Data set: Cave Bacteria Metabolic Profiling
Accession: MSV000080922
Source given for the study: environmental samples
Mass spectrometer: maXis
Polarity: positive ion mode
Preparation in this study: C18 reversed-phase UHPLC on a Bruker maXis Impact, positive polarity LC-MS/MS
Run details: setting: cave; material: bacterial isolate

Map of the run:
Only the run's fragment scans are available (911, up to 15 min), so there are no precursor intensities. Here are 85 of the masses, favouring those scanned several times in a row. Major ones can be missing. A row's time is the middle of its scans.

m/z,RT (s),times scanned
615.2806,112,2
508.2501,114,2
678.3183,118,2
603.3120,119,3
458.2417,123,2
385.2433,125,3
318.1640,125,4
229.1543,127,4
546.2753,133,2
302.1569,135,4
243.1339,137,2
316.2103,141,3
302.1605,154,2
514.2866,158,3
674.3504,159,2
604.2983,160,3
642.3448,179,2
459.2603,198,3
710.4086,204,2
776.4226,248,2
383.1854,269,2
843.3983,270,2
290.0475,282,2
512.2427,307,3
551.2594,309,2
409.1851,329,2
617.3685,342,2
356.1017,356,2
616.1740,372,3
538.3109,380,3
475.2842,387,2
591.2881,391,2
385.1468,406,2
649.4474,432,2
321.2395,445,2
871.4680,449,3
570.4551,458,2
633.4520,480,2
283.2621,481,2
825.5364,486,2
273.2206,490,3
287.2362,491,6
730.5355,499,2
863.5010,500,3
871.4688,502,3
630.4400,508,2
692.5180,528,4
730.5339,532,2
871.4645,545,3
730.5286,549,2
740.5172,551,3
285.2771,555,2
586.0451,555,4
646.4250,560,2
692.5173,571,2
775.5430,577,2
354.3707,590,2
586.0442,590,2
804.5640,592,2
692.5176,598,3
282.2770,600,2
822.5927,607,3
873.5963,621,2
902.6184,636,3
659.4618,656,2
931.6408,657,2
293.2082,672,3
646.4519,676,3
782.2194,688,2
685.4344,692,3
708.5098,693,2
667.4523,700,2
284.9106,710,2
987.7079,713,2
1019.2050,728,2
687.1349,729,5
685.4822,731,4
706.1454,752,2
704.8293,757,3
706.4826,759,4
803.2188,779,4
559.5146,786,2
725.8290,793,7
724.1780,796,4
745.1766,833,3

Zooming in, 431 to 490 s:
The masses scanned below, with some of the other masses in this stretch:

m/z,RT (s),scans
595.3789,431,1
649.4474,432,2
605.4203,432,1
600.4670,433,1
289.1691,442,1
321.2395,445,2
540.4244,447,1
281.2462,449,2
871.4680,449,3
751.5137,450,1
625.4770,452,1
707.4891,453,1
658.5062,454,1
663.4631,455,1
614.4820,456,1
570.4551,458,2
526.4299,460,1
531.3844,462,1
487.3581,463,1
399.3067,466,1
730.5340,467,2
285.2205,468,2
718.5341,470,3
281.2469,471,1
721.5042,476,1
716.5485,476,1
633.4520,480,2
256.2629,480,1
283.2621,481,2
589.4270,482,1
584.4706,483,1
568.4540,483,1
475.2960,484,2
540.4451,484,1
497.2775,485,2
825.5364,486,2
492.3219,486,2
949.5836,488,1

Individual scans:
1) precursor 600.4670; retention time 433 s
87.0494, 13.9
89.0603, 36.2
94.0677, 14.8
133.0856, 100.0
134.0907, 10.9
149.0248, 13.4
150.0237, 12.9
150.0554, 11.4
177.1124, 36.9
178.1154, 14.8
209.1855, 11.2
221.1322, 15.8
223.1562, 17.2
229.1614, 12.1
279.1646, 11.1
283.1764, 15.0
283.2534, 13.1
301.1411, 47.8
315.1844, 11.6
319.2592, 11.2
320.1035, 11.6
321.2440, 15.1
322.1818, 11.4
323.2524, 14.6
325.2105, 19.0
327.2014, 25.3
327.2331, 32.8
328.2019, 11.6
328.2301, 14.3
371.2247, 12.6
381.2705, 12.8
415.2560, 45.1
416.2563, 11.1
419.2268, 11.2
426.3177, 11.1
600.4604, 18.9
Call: [M+NH4]+ of C30H62O10; probably Polidocanol, CCCCCCCCCCCCOCCOCCOCCOCCOCCOCCOCCOCCOCCO or a near isomer.
Assigned peaks: 89.0603 C4H9O2+; 133.0856 C6H13O3+; 149.0248 C8H5O3+; 150.0554 C8H8NO2+; 177.1124 C8H17O4+; 221.1322 C17H17+; 223.1562 C10H23O5+; 229.1614 C16H21O+; 283.1764 C12H27O7+; 321.2440 C20H33O3+; 327.2014 C14H31O8+; 327.2331 C22H31O2+; 328.2301 C21H30NO2+; 371.2247 C16H35O9+; 415.2560 C18H39O10+

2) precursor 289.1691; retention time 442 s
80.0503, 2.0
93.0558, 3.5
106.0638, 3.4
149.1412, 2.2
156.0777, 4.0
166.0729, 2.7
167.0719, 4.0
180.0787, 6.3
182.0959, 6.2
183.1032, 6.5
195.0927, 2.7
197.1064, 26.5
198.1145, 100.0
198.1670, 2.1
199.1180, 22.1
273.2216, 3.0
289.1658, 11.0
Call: [M+H]+ of C20H20N2; best candidate, uncertain: DTPD, Cc1ccccc1Nc1ccc(Nc2ccccc2C)cc1.
Ranked candidates for C20H20N2 [M+H]+: DTPD, Cc1ccccc1Nc1ccc(Nc2ccccc2C)cc1 (0.66); 1-N,4-N-bis(4-methylphenyl)benzene-1,4-diamine, Cc1ccc(Nc2ccc(Nc3ccc(C)cc3)cc2)cc1 (0.08); 1-N,4-N-bis(3-methylphenyl)benzene-1,4-diamine, Cc1cccc(Nc2ccc(Nc3cccc(C)c3)cc2)c1 (0.03); something else (0.23)
Assigned peaks: 182.0959 C13H12N+; 197.1064 C13H13N2+

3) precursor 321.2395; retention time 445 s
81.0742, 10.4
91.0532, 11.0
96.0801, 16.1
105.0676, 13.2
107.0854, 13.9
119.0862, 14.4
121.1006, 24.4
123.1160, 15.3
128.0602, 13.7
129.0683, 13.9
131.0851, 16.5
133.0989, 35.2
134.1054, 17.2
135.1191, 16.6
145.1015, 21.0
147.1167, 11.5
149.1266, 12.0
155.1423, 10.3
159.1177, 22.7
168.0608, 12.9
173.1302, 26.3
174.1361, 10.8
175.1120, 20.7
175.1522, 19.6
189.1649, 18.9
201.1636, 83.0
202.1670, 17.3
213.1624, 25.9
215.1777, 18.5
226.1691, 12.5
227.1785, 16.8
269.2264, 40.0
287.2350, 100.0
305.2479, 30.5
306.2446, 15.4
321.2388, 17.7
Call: Best ion formula, uncertain: C20H33O3+.

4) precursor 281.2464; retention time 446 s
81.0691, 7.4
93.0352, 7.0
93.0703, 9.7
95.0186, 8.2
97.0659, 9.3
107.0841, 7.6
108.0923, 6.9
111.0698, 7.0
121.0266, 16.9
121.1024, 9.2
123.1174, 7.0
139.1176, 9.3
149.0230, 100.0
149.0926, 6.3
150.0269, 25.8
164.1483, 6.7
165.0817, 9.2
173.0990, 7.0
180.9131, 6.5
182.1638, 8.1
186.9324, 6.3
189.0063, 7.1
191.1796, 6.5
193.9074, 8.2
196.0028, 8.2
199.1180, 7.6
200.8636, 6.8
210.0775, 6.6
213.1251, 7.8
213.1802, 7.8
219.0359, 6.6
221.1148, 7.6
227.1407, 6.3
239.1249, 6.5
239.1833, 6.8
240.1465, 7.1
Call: Best ion formula, uncertain: C18H33O2+. This scan alone may not settle the call. Much of the strong signal is not assigned to this ion.

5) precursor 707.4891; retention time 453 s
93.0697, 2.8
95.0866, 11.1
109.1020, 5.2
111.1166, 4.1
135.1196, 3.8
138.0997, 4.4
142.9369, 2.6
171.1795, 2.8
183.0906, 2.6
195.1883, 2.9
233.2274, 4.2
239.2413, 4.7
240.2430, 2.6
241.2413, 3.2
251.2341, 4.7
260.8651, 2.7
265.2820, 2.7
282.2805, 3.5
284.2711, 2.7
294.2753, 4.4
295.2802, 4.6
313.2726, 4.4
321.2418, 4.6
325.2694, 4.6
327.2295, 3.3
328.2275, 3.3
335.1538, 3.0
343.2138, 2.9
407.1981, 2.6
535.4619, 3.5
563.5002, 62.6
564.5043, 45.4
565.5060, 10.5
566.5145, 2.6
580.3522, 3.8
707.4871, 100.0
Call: By mass alone: 111.1166 C8H15+, 109.1020 C8H13+, 95.0866 C7H11+.

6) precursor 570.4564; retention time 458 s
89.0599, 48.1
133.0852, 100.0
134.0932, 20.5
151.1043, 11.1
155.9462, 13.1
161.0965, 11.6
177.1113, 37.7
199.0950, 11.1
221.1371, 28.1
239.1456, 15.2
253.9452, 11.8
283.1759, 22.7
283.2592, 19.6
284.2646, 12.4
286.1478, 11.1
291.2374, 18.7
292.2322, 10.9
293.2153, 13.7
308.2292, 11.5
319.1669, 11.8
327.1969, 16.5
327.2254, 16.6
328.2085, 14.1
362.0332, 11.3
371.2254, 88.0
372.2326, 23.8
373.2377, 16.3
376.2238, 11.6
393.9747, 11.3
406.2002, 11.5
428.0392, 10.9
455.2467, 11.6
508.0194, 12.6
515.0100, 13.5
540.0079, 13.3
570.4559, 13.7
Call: C29H64NO9+; most likely C29H60O9 as [M+NH4]+. No structure assigned. Likely class: Organooxygen compounds. This scan alone may not settle the call.
Ranked candidates for C29H60O9 [M+NH4]+: CCCCCCCCCCCC(C)OCCOCCOCCOCCOCCOCCOCCOCCO (0.22); CCCCCCCCCCCCCOCCOCCOCCOCCOCCOCCOCCOCCO (0.15); something else (0.63)
Assigned peaks: 89.0599 C4H9O2+; 133.0852 C6H13O3+; 161.0965 C11H13O+; 177.1113 C8H17O4+; 199.0950 C10H15O4+; 221.1371 C10H21O5+; 239.1456 C17H19O+; 283.1759 C12H27O7+; 286.1478 C10H24NO8+; 371.2254 C16H35O9+; 570.4559 C29H64NO9+ precursor

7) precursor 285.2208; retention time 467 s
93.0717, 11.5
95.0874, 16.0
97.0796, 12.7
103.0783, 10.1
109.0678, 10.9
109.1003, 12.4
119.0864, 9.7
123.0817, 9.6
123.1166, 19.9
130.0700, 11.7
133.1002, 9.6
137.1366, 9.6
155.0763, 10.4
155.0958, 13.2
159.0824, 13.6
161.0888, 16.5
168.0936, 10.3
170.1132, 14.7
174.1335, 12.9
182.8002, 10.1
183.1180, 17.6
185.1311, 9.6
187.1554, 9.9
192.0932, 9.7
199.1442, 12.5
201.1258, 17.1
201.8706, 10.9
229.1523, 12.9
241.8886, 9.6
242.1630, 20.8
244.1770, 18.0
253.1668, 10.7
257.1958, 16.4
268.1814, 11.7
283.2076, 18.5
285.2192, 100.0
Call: Best ion formula, uncertain: C20H29O+.

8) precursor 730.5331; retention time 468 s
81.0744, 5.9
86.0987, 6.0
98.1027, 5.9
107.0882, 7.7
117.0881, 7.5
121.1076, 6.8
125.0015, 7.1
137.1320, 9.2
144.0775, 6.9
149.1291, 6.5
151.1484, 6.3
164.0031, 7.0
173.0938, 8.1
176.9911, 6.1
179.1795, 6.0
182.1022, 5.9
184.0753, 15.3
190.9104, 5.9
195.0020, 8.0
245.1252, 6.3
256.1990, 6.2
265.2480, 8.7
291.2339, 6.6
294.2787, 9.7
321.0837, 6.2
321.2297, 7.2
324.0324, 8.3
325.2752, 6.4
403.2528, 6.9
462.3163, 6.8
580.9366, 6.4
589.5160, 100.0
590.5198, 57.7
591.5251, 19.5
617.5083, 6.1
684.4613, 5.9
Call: Best ion formula, uncertain: C40H77NO8P+. Likely class: Glycerophospholipids.
Assigned peaks: 125.0015 C2H6O4P+; 137.1320 C10H17+; 151.1484 C11H19+; 179.1795 C13H23+; 182.1022 C6H16NO5+; 291.2339 C19H31O2+; 294.2787 C19H36NO+; 325.2752 C20H37O3+; 589.5160 C38H69O4+

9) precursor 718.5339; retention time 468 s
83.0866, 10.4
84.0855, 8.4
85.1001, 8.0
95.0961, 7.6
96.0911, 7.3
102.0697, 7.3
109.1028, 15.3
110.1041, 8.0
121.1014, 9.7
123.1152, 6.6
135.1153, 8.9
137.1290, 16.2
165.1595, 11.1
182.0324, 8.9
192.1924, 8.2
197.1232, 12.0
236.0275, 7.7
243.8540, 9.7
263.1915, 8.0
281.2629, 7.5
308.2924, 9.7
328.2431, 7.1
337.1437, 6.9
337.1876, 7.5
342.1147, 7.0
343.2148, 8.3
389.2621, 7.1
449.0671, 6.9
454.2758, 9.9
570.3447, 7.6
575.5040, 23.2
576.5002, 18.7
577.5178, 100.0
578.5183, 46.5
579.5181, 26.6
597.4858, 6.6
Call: Fragments are those of a phosphatidylethanolamine. Mass fits PE 34:1, C39H76NO8P, as [M+H]+.
Assigned peaks: 83.0866 C6H11+; 85.1001 C6H13+; 109.1028 C8H13+; 121.1014 C9H13+; 123.1152 C9H15+; 135.1153 C10H15+; 308.2924 C20H38NO+; 575.5040 C37H67O4+; 576.5002 C36H66NO4+; 577.5178 C37H69O4+; 579.5181 C33H72O5P+; 597.4858 C32H70O7P+

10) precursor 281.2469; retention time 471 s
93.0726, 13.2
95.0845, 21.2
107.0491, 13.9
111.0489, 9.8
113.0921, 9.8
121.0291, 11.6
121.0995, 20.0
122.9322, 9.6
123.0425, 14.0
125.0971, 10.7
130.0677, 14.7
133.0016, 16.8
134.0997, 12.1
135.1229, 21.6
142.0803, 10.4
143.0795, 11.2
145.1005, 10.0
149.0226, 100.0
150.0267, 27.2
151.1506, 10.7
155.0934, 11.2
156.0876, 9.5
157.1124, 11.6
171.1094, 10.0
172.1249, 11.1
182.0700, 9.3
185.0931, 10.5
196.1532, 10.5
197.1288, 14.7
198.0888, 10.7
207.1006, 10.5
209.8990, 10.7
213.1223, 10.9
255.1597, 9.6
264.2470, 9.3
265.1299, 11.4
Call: Best ion formula, uncertain: C18H33O2+. This scan alone may not settle the call. Much of the strong signal is not assigned to this ion.

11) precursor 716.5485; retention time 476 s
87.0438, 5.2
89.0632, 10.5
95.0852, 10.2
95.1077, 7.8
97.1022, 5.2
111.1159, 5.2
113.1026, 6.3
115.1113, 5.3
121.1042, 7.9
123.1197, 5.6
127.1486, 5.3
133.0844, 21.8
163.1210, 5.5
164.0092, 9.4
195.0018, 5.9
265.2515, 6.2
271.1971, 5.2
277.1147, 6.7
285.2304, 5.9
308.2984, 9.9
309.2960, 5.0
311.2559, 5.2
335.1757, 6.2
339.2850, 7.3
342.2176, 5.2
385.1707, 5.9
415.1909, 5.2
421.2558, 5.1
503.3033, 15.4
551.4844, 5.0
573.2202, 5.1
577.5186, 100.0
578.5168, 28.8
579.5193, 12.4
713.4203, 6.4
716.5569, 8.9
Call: By mass alone: 127.1486 C9H19+, 111.1159 C8H15+, 97.1022 C7H13+, 87.0438 C4H7O2+.

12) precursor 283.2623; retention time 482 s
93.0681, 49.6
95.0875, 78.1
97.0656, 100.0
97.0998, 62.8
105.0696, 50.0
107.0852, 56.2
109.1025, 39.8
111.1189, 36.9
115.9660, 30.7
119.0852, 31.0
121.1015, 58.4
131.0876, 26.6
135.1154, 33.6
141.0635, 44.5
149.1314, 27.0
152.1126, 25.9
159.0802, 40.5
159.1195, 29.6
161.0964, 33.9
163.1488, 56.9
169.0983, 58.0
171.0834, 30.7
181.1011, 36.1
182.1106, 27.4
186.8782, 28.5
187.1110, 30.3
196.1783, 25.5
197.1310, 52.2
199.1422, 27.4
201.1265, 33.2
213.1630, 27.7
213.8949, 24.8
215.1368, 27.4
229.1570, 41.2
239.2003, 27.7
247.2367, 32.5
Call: Composition C18H35O2+; not identified further. Much of the strong signal is not assigned to this ion.

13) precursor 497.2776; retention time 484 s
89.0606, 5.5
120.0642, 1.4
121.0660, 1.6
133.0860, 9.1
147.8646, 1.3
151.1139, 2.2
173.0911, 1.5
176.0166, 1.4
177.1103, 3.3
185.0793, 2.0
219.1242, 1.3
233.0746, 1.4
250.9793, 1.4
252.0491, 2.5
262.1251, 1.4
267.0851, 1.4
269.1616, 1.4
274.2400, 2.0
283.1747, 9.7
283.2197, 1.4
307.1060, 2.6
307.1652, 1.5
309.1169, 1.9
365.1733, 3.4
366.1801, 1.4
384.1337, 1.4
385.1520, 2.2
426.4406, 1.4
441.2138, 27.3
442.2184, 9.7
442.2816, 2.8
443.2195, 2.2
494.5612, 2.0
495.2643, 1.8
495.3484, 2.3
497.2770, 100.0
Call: Composition C28H43NaO4P+; not identified further. This ion alone may not settle the call.

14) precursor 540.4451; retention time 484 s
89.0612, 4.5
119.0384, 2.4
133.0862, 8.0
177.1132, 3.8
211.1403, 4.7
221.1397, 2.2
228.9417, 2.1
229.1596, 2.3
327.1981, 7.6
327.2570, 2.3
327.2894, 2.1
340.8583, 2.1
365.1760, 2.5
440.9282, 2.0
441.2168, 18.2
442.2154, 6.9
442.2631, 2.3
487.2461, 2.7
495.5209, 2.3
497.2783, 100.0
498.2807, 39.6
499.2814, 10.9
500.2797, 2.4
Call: Best ion formula, uncertain: C28H62NO8+. Much of the strong signal is not assigned to this ion.

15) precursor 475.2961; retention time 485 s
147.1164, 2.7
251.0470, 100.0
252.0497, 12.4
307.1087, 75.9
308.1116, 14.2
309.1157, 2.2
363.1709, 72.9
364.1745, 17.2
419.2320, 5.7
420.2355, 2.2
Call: [M+H]+ of C28H43O4P; best candidate, uncertain: bis(2,4-ditert-butylphenyl) hydrogen phosphate, CC(C)(C)c1ccc(OP(=O)(O)Oc2ccc(C(C)(C)C)cc2C(C)(C)C)c(C(C)(C)C)c1. Likely class: Organic phosphoric acids and derivatives.
Ranked candidates for C28H43O4P [M+H]+: bis(2,4-ditert-butylphenyl) hydrogen phosphate, CC(C)(C)c1ccc(OP(=O)(O)Oc2ccc(C(C)(C)C)cc2C(C)(C)C)c(C(C)(C)C)c1 (0.57); something else (0.43)
Assigned peaks: 307.1087 C16H20O4P+; 363.1709 C20H28O4P+; 419.2320 C24H36O4P+

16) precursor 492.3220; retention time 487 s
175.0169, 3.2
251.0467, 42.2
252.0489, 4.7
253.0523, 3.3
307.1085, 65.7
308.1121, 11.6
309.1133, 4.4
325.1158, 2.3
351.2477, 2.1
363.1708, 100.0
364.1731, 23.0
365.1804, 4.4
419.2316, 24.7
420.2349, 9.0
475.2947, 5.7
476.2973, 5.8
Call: Appears at about the same time as scan 15, and together they fit one molecule, C28H43O4P, as [M+H]+ there and [M+NH4]+ here. [M+NH4]+ of C28H43O4P; best candidate, uncertain: bis(2,4-ditert-butylphenyl) hydrogen phosphate, CC(C)(C)c1ccc(OP(=O)(O)Oc2ccc(C(C)(C)C)cc2C(C)(C)C)c(C(C)(C)C)c1.
Ranked candidates for C28H43O4P [M+NH4]+: bis(2,4-ditert-butylphenyl) hydrogen phosphate, CC(C)(C)c1ccc(OP(=O)(O)Oc2ccc(C(C)(C)C)cc2C(C)(C)C)c(C(C)(C)C)c1 (0.62); bis(2,6-ditert-butylphenyl) hydrogen phosphate, CC(C)(C)c1cccc(C(C)(C)C)c1OP(=O)(O)Oc1c(C(C)(C)C)cccc1C(C)(C)C (0.04); bis(3,5-ditert-butylphenyl) hydrogen phosphate, CC(C)(C)c1cc(OP(=O)(O)Oc2cc(C(C)(C)C)cc(C(C)(C)C)c2)cc(C(C)(C)C)c1 (0.03); something else (0.31)
Assigned peaks: 307.1085 C16H20O4P+; 363.1708 C20H28O4P+; 419.2316 C24H36O4P+; 475.2947 C28H44O4P+; 476.2973 C27H43NO4P+

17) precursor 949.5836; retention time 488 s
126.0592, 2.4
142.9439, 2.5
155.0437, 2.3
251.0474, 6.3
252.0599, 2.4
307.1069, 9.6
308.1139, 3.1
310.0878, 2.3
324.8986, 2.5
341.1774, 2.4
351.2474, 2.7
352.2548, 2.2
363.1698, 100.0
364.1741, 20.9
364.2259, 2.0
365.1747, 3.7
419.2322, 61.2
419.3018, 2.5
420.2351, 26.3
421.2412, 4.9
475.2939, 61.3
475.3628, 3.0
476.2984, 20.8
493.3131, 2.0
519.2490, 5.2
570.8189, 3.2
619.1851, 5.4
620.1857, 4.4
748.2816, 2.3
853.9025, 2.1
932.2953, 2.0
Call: Appears at about the same time as scan 15, and the two masses fit one molecule, C28H43O4P, as [M+H]+ there and [2M+H]+ here. That would make the ion C56H87O8P2+.

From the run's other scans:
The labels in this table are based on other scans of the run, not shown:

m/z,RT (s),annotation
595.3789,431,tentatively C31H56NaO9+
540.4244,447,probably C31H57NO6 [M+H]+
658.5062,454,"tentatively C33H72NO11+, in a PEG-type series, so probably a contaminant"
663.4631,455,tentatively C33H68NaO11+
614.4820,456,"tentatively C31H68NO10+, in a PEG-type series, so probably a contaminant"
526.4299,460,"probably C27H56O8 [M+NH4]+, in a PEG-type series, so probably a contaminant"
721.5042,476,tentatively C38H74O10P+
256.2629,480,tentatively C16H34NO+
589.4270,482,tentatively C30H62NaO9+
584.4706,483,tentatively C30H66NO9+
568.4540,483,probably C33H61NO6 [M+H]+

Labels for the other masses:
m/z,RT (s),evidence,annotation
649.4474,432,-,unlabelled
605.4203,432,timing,"probably [M+Na]+ of the molecule that gives 600.4670 (likely Polidocanol or an isomer), usually a lab contaminant"
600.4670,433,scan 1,"likely Polidocanol or an isomer, C30H62O10 [M+NH4]+, usually a lab contaminant"
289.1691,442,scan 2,"tentatively DTPD, C20H20N2 [M+H]+, usually a lab contaminant"
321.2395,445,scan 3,tentatively C20H33O3+
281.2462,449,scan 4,tentatively C18H33O2+ (the spectrum may be mixed)
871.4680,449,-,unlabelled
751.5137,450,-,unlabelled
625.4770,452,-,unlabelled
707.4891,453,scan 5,unlabelled
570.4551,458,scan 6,"probably C29H60O9 [M+NH4]+, in a PEG-type series, so probably a contaminant"
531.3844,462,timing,"probably [M+Na]+ of the molecule that gives 526.4299 (C27H56O8), in a PEG-type series, so probably a contaminant"
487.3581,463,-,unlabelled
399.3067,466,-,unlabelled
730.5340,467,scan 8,tentatively C40H77NO8P+
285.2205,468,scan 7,tentatively C20H29O+
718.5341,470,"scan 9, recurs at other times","PE 34:1, C39H76NO8P [M+H]+ (perhaps background, or a peak's tail)"
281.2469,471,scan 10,tentatively C18H33O2+ (the spectrum may be mixed)
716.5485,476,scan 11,unlabelled
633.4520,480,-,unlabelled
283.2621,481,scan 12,probably C18H35O2+ (the spectrum may be mixed)
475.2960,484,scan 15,"tentatively bis(2,4-ditert-butylphenyl) hydrogen phosphate, C28H43O4P [M+H]+, usually a lab contaminant"
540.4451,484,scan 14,tentatively C28H62NO8+ (the spectrum may be mixed)
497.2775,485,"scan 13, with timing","probably [M+Na]+ of the molecule that gives 475.2960 (C28H43O4P), usually a lab contaminant"
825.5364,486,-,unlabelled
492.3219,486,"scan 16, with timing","probably [M+NH4]+ of the molecule that gives 475.2960 (C28H43O4P), usually a lab contaminant"
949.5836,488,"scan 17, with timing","probably [2M+H]+ of the molecule that gives 475.2960 (C28H43O4P), usually a lab contaminant"

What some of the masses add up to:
- At 433 s, 2 masses probably come from one molecule, likely Polidocanol or an isomer (C30H62O10), usually a lab contaminant: 600.4670 [M+NH4]+ and 605.4203 [M+Na]+.
- At 460 s, 2 masses probably come from one molecule, C27H56O8, in a PEG-type series, so probably a contaminant: 526.4299 [M+NH4]+ and 531.3844 [M+Na]+.
- At 484 s, 4 masses probably come from one molecule, tentatively bis(2,4-ditert-butylphenyl) hydrogen phosphate (C28H43O4P), usually a lab contaminant: 475.2960 [M+H]+, 497.2775 [M+Na]+, 492.3219 [M+NH4]+ and 949.5836 [2M+H]+.